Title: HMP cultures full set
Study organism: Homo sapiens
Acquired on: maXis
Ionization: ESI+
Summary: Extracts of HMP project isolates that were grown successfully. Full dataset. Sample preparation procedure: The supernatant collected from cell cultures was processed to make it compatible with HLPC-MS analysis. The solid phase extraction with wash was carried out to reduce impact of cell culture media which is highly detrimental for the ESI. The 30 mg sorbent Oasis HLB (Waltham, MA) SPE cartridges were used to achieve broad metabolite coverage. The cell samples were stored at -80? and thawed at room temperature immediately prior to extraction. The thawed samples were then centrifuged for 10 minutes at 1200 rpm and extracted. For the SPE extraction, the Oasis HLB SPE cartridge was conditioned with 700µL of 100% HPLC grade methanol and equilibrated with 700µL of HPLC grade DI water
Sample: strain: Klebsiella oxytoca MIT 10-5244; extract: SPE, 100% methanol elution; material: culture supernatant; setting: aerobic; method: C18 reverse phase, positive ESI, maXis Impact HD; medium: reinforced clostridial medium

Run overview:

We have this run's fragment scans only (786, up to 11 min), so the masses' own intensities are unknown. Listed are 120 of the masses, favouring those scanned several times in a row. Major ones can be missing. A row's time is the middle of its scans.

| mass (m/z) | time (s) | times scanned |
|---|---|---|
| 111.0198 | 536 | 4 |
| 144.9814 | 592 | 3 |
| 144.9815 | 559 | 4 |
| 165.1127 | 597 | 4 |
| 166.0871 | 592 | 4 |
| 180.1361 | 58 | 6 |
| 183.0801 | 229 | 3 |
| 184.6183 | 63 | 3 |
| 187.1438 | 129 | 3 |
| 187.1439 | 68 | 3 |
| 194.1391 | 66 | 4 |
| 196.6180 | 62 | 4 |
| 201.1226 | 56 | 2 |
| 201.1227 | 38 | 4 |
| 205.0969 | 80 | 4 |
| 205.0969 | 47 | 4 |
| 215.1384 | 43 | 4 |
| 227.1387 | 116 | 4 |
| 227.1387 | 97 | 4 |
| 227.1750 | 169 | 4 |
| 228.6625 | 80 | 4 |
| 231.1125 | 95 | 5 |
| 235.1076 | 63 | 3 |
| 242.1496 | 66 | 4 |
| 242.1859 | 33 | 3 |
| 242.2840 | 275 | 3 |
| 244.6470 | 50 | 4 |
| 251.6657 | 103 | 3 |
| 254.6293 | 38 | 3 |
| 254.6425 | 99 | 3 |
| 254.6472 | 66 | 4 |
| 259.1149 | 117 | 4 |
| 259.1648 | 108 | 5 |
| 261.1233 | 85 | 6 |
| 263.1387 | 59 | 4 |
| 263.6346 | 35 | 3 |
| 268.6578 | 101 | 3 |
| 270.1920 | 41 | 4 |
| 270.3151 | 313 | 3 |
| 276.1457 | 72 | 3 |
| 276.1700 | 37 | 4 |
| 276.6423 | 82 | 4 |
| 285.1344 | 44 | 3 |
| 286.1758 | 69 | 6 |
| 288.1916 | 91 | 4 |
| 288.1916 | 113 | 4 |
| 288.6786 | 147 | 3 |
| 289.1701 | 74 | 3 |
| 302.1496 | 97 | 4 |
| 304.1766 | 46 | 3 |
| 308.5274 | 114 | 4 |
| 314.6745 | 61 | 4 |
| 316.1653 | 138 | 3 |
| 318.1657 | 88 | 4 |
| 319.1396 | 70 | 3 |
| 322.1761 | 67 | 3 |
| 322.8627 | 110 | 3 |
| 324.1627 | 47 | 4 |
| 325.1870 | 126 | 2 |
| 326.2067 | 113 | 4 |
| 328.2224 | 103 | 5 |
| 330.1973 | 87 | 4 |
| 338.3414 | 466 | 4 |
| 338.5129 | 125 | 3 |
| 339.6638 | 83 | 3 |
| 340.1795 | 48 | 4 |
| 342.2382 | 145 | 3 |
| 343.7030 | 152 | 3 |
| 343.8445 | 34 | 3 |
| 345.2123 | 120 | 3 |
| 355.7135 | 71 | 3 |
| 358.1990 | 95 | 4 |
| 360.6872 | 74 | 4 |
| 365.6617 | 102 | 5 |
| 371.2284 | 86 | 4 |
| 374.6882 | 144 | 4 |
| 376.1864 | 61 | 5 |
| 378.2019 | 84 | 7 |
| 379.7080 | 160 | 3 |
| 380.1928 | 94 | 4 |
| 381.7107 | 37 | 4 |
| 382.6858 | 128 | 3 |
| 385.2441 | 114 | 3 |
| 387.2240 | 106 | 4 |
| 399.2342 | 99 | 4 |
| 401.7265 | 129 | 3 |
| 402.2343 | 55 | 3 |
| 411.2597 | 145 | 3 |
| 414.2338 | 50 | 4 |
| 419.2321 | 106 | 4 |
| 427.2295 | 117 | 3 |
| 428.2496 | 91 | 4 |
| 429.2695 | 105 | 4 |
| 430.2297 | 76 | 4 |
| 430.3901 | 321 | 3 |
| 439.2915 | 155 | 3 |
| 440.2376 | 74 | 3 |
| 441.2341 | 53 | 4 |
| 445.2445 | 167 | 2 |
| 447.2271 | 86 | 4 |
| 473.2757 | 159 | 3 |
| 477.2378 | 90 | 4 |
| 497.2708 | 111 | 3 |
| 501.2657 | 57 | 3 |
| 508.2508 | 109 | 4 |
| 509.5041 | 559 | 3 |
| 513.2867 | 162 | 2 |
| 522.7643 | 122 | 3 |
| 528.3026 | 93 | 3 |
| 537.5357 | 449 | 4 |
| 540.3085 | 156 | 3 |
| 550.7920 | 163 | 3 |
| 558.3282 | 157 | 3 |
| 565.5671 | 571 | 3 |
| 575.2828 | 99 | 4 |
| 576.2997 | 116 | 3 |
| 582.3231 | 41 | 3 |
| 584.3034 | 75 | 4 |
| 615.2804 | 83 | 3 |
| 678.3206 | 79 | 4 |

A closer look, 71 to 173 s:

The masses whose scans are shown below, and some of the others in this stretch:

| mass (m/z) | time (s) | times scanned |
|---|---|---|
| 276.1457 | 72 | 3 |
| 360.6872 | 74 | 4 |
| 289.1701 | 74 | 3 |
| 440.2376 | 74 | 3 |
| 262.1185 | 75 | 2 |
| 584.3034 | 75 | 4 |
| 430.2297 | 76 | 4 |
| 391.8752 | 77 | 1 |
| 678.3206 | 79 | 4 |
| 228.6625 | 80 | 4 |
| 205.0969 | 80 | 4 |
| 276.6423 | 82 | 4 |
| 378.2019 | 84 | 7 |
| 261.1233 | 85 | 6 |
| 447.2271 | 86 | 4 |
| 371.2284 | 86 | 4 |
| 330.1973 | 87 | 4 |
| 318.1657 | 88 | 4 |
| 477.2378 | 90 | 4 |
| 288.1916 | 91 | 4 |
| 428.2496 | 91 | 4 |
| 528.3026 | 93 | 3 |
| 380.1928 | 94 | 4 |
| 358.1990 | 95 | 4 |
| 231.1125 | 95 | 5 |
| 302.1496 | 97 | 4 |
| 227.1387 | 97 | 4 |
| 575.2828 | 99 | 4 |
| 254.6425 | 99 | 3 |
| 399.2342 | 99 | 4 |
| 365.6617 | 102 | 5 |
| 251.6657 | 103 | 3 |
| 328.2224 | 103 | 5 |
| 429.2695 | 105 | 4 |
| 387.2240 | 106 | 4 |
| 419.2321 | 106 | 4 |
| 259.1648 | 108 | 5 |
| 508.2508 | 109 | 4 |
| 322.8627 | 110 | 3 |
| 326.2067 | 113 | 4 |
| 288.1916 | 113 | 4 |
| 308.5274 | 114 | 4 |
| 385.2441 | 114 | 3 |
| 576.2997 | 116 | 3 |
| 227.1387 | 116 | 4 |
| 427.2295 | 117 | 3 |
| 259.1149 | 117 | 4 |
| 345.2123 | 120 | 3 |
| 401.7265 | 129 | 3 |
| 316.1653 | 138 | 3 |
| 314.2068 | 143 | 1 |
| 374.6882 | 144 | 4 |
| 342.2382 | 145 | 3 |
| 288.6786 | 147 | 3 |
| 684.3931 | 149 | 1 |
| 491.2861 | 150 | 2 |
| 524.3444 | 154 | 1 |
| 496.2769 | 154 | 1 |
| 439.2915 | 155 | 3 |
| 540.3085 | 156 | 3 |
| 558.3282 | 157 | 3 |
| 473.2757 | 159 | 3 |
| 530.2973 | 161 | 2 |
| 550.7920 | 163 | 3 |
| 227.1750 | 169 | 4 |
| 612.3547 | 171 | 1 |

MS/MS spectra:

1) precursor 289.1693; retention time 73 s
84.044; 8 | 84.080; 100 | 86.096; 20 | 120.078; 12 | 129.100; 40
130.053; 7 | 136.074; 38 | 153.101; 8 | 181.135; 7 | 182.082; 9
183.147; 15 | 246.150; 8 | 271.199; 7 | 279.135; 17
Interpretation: Low-mass fragments fit 86.096 C5H12N+, 84.080 C5H10N+, 84.044 C4H6NO+.

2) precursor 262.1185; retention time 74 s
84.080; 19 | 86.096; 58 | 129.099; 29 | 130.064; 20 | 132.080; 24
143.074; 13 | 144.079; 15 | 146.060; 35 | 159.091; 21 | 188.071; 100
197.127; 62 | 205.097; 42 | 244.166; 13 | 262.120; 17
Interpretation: Tentatively Glycyl-tryptophan, NCC(=O)NC(Cc1c[nH]c2ccccc12)C(=O)O or a related isomer (C13H15N3O3, [M+H]+). Likely class: Carboxylic acids and derivatives.
Peak formulas, by exact mass:
84.080: C5H10N+
86.096: C5H12N+
130.064: C9H8N+
132.080: C9H10N+
143.074: C10H9N+•
144.079: C10H10N+
146.060: C9H8NO+
159.091: C10H11N2+
188.071: C11H10NO2+ (C2H6N2O lost)
205.097: C11H13N2O2+ (C2H3NO lost)
262.120: C13H16N3O3+ (precursor)

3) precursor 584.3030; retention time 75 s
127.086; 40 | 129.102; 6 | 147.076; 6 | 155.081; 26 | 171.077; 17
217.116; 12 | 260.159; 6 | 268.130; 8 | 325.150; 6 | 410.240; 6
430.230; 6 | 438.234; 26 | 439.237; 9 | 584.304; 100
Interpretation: C25H42N7O9+; most likely C25H41N7O9 as [M+H]+. No structure assigned.
Peak formulas, by exact mass:
127.086: C6H11N2O+
147.076: C5H11N2O3+
155.081: C7H11N2O2+
171.077: C7H11N2O3+
438.234: C20H32N5O6+
584.304: C25H42N7O9+ (precursor)

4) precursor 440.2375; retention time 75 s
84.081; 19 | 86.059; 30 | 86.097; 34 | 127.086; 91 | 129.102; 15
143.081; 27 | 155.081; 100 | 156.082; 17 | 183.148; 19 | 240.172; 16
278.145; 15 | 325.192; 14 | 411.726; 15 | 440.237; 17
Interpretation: Best ion formula, uncertain: C25H34N3O2S+. This scan alone may not settle the call.
Peak formulas, by exact mass:
84.081: C5H10N+
86.059: C4H8NO+
86.097: C5H12N+
127.086: C6H11N2O+
143.081: C6H11N2O2+
155.081: C7H11N2O2+
183.148: C10H19N2O+
278.145: C15H22N2OS+•
440.237: C25H34N3O2S+ (precursor)

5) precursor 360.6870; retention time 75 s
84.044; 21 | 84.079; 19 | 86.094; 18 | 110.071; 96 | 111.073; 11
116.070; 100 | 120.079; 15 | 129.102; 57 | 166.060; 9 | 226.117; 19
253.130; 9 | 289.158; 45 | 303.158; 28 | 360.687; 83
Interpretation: Low-mass fragments fit 116.070 C5H10NO2+, 84.044 C4H6NO+.

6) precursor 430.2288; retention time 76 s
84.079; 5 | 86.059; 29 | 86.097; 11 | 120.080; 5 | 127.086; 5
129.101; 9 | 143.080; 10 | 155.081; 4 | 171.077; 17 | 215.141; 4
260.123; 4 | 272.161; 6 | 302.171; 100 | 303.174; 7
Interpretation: C18H32N5O7+; most likely C18H31N5O7 as [M+H]+. No structure assigned. This scan alone may not settle the call.
Peak formulas, by exact mass:
84.079: C5H10N+
86.059: C4H8NO+
86.097: C5H12N+
127.086: C6H11N2O+
155.081: C7H11N2O2+
171.077: C10H9N3+•
260.123: C10H18N3O5+
302.171: C13H24N3O5+
Chance of each structure for C18H31N5O7 [M+H]+:
CC(C)CC(NC(=O)CN)C(=O)N1CC(O)CC1C(=O)NCC(=O)NC(C)C(=O)O (in silico) (8%)
CCC(C)C(NC(=O)CN)C(=O)N1CC(O)CC1C(=O)NCC(=O)NC(C)C(=O)O (in silico) (3%)
not listed (89%)

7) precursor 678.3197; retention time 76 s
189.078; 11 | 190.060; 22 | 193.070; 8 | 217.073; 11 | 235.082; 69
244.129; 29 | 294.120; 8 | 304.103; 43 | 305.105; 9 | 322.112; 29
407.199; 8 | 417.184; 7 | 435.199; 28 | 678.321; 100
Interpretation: Best ion formula, uncertain: C29H44N9O10+.
Peak formulas, by exact mass:
189.078: C11H11NO2+•
190.060: C9H8N3O2+
193.070: C7H13O6+
217.073: C12H11NO3+•
678.321: C29H44N9O10+ (precursor)

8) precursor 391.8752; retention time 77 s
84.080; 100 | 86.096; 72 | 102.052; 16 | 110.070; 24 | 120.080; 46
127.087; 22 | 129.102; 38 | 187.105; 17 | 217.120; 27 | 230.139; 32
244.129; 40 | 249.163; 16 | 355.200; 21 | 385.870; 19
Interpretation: Low-mass fragments fit 127.087 C6H11N2O+, 86.096 C5H12N+, 84.080 C5H10N+.

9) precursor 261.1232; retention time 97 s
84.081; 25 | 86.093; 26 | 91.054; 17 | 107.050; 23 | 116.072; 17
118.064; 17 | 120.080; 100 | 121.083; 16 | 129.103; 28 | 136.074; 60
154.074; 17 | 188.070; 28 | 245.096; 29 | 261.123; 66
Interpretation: The ion is C14H17N2O3+. This scan alone may not settle the call.

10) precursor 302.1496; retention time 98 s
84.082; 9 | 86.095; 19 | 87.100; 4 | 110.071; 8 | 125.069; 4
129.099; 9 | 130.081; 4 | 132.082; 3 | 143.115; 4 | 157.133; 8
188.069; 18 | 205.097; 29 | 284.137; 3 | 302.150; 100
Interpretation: C16H20N3O3+; most likely C16H19N3O3 as [M+H]+. No structure assigned. Likely class: Carboxylic acids and derivatives.
Peak formulas, by exact mass:
86.095: C5H12N+
110.071: C5H8N3+
188.069: C11H10NO2+
205.097: C11H13N2O2+ (C5H7NO lost)
284.137: C16H18N3O2+ (H2O lost)
Chance of each structure for C16H19N3O3 [M+H]+:
prolyltryptophan, O=C(O)C(Cc1c[nH]c2ccccc12)NC(=O)C1CCCN1 (38%)
not listed (62%)

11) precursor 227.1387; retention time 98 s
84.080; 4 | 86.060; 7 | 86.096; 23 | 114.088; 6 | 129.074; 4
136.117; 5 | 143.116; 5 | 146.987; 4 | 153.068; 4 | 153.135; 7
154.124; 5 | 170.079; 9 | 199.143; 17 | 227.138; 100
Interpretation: C11H19N2O3+; most likely C11H18N2O3 as [M+H]+. No structure assigned.

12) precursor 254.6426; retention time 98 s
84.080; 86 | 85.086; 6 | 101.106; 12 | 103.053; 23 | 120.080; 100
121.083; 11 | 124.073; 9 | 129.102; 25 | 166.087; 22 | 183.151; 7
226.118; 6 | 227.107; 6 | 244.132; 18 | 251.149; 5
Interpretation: No confident match or formula.

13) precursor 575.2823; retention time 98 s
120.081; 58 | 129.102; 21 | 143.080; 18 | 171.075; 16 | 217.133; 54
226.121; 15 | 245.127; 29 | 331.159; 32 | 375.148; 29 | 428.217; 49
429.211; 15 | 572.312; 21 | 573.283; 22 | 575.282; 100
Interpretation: Best ion formula, uncertain: C27H39N6O8+.
Peak formulas, by exact mass:
171.075: C7H11N2O3+
217.133: C13H17N2O+
245.127: C14H17N2O2+
331.159: C13H23N4O6+
375.148: C14H23N4O8+
428.217: C23H30N3O5+
575.282: C27H39N6O8+ (precursor)
Chance of each structure:
NC(=O)CCC(NC(=O)C1CCCN1C(=O)C1CCCN1C(=O)C(N)Cc1ccccc1)C(=O)NC(CO)C(=O)O as [M+H]+ (20%)
CC(O)C(NC(=O)C(Cc1ccccc1)NC(=O)CN)C(=O)NC(Cc1ccccc1)C(=O)NC(CO)C(=O)O as [M+NH4]+ (5%)
not listed (75%)

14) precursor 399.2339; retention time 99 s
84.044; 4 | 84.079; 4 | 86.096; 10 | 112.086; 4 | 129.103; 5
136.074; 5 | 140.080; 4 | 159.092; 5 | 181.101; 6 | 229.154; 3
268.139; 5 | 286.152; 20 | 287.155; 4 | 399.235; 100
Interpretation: C17H31N6O5+; most likely C17H30N6O5 as [M+H]+. No structure assigned.
Peak formulas, by exact mass:
84.044: C4H6NO+
84.079: C5H10N+
86.096: C5H12N+
112.086: C5H10N3+
136.074: C8H10NO+
159.092: C10H11N2+
229.154: C11H21N2O3+
268.139: C11H18N5O3+
399.235: C17H31N6O5+ (precursor)

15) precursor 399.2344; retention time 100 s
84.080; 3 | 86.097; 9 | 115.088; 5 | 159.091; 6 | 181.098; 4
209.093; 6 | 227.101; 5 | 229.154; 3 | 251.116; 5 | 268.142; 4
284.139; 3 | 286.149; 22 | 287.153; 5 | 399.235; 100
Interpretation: C17H31N6O5+; most likely C17H30N6O5 as [M+H]+. No structure assigned.
Peak formulas, by exact mass:
84.080: C5H10N+
86.097: C5H12N+
159.091: C10H11N2+
181.098: C9H13N2O2+
209.093: C13H11N3+•
229.154: C11H21N2O3+
284.139: C16H18N3O2+
286.149: C11H20N5O4+
399.235: C17H31N6O5+ (precursor)

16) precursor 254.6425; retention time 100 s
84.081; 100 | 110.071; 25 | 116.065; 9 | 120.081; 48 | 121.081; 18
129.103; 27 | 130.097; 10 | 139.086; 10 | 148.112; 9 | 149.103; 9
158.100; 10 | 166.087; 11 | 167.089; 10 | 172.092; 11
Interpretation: No annotation.

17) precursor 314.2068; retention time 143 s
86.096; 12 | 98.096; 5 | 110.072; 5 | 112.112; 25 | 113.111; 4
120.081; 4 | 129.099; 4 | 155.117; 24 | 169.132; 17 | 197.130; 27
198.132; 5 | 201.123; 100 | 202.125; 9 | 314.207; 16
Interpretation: The ion is C15H28N3O4+.
Peak formulas, by exact mass:
86.096: C5H12N+
98.096: C6H12N+
112.112: C7H14N+
155.117: C8H15N2O+
169.132: C9H17N2O+
201.123: C9H17N2O3+
314.207: C15H28N3O4+ (precursor)

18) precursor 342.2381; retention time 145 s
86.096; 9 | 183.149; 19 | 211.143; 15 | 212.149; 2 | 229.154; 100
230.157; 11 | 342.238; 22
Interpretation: [M+H]+, C17H31N3O4, C1(C(=O)NC(C(=O)O)C(C)CC)CCCN1C(=O)C(N)C(C)CC, diprotin A [level 2] A positional isomer or stereoisomer could give the same spectrum.
Peak formulas, by exact mass:
86.096: C5H12N+
183.149: C10H19N2O+
211.143: C11H19N2O2+
229.154: C11H21N2O3+
342.238: C17H32N3O4+ (precursor)

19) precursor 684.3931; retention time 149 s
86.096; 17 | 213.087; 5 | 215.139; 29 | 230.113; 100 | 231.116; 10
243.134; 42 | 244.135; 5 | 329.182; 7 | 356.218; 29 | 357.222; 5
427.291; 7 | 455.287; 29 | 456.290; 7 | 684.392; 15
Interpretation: C31H54N7O10+; most likely C31H53N7O10 as [M+H]+. No structure assigned.
Peak formulas, by exact mass:
86.096: C5H12N+
215.139: C10H19N2O3+
684.392: C31H54N7O10+ (precursor)

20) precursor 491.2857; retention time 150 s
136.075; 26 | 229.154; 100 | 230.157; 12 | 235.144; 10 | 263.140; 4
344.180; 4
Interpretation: C25H39N4O6+; most likely C25H38N4O6 as [M+H]+. No structure assigned. Likely class: Carboxylic acids and derivatives.
Peak formulas, by exact mass:
136.075: C8H10NO+
229.154: C11H21N2O3+
235.144: C13H19N2O2+
263.140: C14H19N2O3+
Chance of each structure for C25H38N4O6 [M+H]+:
tyrosyl-l-valyl-l-prolyl-l-leucine, CC(C)CC(NC(=O)C1CCCN1C(=O)C(NC(=O)C(N)Cc1ccc(O)cc1)C(C)C)C(=O)O (46%)
CCC(C)C(NC(=O)C1CCCN1C(=O)C(NC(=O)C(N)Cc1ccc(O)cc1)C(C)C)C(=O)O (in silico) (9%)
not listed (45%)

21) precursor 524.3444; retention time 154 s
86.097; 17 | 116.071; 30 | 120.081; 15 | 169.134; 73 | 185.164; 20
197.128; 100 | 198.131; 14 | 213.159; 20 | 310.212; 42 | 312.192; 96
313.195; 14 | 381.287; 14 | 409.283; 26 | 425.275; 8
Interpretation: C26H46N5O6+; most likely C26H45N5O6 as [M+H]+. No structure assigned.
Peak formulas, by exact mass:
86.097: C5H12N+
116.071: C5H10NO2+
169.134: C9H17N2O+
185.164: C10H21N2O+
197.128: C10H17N2O2+
213.159: C11H21N2O2+
310.212: C16H28N3O3+
312.192: C15H26N3O4+
425.275: C21H37N4O5+ (C5H9NO lost)
Chance of each structure for C26H45N5O6 [M+H]+:
CC(C)CC(NC(=O)C(N)C(C)C)C(=O)N1CCCC1C(=O)NC(C(=O)N1CCCC1C(=O)O)C(C)C (45%)
CCC(C)C(NC(=O)C(N)C(C)C)C(=O)N1CCCC1C(=O)NC(C(=O)N1CCCC1C(=O)O)C(C)C (in silico) (5%)
not listed (50%)

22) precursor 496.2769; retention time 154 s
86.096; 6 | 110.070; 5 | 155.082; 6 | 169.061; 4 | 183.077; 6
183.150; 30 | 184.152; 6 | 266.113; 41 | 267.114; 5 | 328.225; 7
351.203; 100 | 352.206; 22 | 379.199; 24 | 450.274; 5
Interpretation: C23H38N5O7+; most likely C23H37N5O7 as [M+H]+. No structure assigned. Likely class: Polypeptides.
Peak formulas, by exact mass:
86.096: C5H12N+
155.082: C7H11N2O2+
169.061: C7H9N2O3+
183.077: C8H11N2O3+
183.150: C10H19N2O+
266.113: C12H16N3O4+
Chance of each structure for C23H37N5O7 [M+H]+:
CCC(C)C(NC(=O)C1CCCN1C(=O)CNC(=O)C1CCC(=O)N1)C(=O)NC(C(=O)O)C(C)C (in silico) (15%)
CC(C)CC(NC(=O)C1CCCN1C(=O)CNC(=O)C1CCC(=O)N1)C(=O)NC(C(=O)O)C(C)C (in silico) (4%)
not listed (81%)

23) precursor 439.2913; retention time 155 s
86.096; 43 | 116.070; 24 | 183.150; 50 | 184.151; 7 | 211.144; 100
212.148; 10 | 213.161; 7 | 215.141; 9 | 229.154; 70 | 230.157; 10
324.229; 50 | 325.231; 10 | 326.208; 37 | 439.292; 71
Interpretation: C22H39N4O5+; most likely C22H38N4O5 as [M+H]+. No structure assigned.
Peak formulas, by exact mass:
86.096: C5H12N+
116.070: C5H10NO2+
183.150: C10H19N2O+
211.144: C11H19N2O2+
213.161: C11H21N2O2+
229.154: C11H21N2O3+
439.292: C22H39N4O5+ (precursor)
Chance of each structure for C22H38N4O5 [M+H]+:
CC(C)CC(N)C(=O)N1CCCC1C(=O)NC(CC(C)C)C(=O)N1CCCC1C(=O)O (in silico) (7%)
CCC(C)C(N)C(=O)N1CCCC1C(=O)NC(CC(C)C)C(=O)N1CCCC1C(=O)O (in silico) (4%)
CCC(C)C(NC(=O)C1CCCN1C(=O)C(N)CC(C)C)C(=O)N1CCCC1C(=O)O (in silico) (3%)
not listed (86%)

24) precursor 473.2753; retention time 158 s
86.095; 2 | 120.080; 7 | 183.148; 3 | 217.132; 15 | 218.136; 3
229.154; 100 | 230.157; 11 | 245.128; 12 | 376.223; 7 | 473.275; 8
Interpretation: C25H37N4O5+; most likely C25H36N4O5 as [M+H]+. No structure assigned.
Peak formulas, by exact mass:
217.132: C13H17N2O+
229.154: C11H21N2O3+
245.128: C14H17N2O2+
376.223: C20H30N3O4+ (C5H7NO lost)
473.275: C25H37N4O5+ (precursor)
Chance of each structure for C25H36N4O5 [M+H]+:
CCC(C)C(NC(=O)C1CCCN1C(=O)C(Cc1ccccc1)NC(=O)C1CCCN1)C(=O)O (in silico) (19%)
CC(C)CC(NC(=O)C1CCCN1C(=O)C(Cc1ccccc1)NC(=O)C1CCCN1)C(=O)O (in silico) (3%)
not listed (78%)

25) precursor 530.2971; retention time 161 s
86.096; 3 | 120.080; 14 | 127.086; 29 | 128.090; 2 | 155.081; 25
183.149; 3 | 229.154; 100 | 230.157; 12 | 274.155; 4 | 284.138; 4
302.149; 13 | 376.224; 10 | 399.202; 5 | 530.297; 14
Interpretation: C27H40N5O6+; most likely C27H39N5O6 as [M+H]+. No structure assigned. Likely class: Polypeptides.
Peak formulas, by exact mass:
127.086: C6H11N2O+
155.081: C7H11N2O2+
229.154: C11H21N2O3+
302.149: C16H20N3O3+
399.202: C21H27N4O4+
530.297: C27H40N5O6+ (precursor)
Chance of each structure for C27H39N5O6 [M+H]+:
CCC(C)C(NC(=O)C1CCCN1C(=O)C(Cc1ccccc1)NC(=O)C1CCCN1C(=O)CN)C(=O)O (49%)
CC(C)CC(NC(=O)C1CCCN1C(=O)C(Cc1ccccc1)NC(=O)C1CCCN1C(=O)CN)C(=O)O (21%)
not listed (30%)

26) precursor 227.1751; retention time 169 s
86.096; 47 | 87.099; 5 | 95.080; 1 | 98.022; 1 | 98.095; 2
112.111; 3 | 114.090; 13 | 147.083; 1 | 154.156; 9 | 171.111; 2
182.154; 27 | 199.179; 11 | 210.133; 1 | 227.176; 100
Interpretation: C12H23N2O2+; most likely C12H22N2O2 as [M+H]+. No structure assigned.
Peak formulas, by exact mass:
86.096: C5H12N+
112.111: C7H14N+
114.090: C6H12NO+
171.111: C8H15N2O2+ (C4H8 lost)
182.154: C11H20NO+ (CH3NO lost)
199.179: C11H23N2O+ (CO lost)
227.176: C12H23N2O2+ (precursor)
Chance of each structure for C12H22N2O2 [M+H]+:
Cyclo(L-leucyl-leucyl), CC(C)CC1NC(=O)C(CC(C)C)NC1=O (51%)
Cyclo-(Leu-Ile), CCC(C)C1N=C(O)C(CC(C)C)N=C1O (4%)
not listed (45%)

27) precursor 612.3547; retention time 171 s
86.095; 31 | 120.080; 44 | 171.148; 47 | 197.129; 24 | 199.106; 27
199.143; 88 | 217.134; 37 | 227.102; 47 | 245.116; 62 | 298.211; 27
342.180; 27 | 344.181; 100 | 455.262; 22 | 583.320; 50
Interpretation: Low-mass fragments fit 86.095 C5H12N+.

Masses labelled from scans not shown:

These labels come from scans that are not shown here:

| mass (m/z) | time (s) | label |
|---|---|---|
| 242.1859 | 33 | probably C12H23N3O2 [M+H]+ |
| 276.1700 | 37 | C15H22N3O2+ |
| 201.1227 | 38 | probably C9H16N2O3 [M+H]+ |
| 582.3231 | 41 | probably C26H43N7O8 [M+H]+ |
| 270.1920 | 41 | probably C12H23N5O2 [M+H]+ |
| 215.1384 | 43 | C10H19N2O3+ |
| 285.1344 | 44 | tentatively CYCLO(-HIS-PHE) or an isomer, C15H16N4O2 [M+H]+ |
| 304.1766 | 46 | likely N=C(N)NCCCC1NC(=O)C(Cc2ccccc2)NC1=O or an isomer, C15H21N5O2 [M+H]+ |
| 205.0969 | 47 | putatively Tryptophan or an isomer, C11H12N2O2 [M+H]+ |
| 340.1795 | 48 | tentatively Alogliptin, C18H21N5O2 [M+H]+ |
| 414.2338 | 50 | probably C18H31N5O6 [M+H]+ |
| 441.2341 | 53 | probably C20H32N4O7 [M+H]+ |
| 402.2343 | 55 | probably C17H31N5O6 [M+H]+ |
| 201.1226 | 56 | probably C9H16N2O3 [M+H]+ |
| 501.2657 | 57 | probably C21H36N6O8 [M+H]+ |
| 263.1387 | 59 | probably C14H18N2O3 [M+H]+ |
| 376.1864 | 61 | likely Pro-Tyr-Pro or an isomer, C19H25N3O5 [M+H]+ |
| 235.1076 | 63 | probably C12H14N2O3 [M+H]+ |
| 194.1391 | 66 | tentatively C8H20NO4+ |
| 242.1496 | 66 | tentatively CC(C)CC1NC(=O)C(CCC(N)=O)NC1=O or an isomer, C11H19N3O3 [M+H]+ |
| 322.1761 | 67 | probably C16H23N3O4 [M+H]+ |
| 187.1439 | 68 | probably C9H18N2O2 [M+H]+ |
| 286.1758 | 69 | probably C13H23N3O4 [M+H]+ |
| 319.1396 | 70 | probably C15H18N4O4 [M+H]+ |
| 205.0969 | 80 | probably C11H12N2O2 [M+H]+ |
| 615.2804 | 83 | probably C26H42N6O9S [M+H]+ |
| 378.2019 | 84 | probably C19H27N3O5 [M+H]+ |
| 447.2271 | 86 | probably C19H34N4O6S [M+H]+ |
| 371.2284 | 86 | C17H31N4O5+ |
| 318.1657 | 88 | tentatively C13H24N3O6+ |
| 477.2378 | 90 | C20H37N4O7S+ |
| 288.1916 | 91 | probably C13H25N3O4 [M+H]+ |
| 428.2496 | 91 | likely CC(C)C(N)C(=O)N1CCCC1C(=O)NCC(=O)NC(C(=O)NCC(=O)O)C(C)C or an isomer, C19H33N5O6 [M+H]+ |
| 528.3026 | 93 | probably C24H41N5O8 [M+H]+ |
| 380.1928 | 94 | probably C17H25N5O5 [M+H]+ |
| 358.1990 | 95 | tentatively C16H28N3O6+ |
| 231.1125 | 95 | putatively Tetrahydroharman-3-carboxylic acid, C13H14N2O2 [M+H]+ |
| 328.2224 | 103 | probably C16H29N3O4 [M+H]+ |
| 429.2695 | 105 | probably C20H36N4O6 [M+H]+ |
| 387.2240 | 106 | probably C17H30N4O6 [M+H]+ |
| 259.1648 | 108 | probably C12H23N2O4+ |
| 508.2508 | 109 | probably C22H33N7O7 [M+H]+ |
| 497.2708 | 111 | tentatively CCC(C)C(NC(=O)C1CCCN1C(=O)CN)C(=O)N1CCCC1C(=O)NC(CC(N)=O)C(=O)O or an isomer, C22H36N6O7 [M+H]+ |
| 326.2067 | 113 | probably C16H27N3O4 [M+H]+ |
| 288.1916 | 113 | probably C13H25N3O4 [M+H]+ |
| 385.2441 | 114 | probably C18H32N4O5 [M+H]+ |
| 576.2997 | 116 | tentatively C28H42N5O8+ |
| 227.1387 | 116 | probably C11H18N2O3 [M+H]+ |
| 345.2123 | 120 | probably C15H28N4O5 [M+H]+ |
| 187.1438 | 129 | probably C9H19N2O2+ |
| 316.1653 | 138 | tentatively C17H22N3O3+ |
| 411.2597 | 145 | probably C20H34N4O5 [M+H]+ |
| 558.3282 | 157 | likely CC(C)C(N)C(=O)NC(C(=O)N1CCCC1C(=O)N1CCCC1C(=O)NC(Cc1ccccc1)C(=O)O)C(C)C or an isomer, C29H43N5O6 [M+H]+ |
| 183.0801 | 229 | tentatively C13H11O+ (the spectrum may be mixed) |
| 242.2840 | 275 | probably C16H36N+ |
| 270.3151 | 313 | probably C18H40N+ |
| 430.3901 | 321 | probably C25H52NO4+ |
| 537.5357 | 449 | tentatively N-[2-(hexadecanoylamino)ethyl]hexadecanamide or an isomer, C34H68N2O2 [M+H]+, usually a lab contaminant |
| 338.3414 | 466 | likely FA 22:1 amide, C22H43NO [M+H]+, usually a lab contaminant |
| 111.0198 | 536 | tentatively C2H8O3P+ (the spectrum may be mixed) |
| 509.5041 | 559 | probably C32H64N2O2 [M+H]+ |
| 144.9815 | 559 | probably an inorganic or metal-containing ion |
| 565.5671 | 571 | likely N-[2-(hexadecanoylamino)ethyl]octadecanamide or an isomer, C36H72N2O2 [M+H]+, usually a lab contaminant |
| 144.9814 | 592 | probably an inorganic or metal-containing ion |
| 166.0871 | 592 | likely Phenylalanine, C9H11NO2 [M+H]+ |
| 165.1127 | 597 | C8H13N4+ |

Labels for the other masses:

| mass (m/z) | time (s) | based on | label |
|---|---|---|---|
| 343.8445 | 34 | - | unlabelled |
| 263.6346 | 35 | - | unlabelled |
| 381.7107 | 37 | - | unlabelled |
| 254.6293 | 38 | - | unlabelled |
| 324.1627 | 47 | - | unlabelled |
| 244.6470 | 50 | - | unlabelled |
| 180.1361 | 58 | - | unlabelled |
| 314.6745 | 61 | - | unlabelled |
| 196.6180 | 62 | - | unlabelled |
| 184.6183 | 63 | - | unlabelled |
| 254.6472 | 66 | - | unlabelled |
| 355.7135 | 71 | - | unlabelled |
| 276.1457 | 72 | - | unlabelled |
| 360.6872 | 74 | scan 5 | unlabelled |
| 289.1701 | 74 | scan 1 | unlabelled |
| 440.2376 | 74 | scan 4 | tentatively C25H34N3O2S+ |
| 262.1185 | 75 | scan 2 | tentatively Glycyl-tryptophan or an isomer, C13H15N3O3 [M+H]+ |
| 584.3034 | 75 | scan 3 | probably C25H41N7O9 [M+H]+ |
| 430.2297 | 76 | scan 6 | probably C18H31N5O7 [M+H]+ |
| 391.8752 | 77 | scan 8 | unlabelled |
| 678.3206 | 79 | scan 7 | tentatively C29H44N9O10+ |
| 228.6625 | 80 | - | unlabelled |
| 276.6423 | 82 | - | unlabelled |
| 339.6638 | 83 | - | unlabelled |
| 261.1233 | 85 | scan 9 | probably C14H17N2O3+ |
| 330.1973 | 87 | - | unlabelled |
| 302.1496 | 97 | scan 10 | probably C16H19N3O3 [M+H]+ |
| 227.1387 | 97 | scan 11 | probably C11H18N2O3 [M+H]+ |
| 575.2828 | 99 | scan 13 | tentatively C27H39N6O8+ |
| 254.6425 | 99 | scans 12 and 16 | unlabelled |
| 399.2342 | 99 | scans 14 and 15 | probably C17H30N6O5 [M+H]+ |
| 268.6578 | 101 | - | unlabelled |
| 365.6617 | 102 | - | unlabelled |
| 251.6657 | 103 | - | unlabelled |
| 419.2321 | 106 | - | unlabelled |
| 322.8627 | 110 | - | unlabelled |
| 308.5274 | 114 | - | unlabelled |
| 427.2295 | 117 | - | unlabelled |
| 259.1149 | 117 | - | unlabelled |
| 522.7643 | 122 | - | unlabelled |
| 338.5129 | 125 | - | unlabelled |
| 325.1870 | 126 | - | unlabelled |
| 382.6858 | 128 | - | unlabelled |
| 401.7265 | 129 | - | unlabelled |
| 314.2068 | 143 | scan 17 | C15H28N3O4+ |
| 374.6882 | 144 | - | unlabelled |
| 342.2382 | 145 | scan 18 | putatively diprotin A or an isomer, C17H31N3O4 [M+H]+ |
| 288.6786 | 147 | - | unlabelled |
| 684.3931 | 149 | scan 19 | probably C31H53N7O10 [M+H]+ |
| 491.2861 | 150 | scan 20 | probably C25H38N4O6 [M+H]+ |
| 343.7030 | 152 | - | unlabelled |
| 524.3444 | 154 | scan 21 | probably C26H45N5O6 [M+H]+ |
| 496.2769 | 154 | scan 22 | probably C23H37N5O7 [M+H]+ |
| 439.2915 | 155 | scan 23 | probably C22H38N4O5 [M+H]+ |
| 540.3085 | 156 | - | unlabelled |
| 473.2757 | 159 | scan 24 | probably C25H36N4O5 [M+H]+ |
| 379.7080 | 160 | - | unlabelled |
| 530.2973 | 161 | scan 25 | probably C27H39N5O6 [M+H]+ |
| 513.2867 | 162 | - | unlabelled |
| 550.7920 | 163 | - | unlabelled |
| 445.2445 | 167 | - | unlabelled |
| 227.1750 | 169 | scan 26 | probably C12H22N2O2 [M+H]+ |
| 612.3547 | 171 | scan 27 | unlabelled |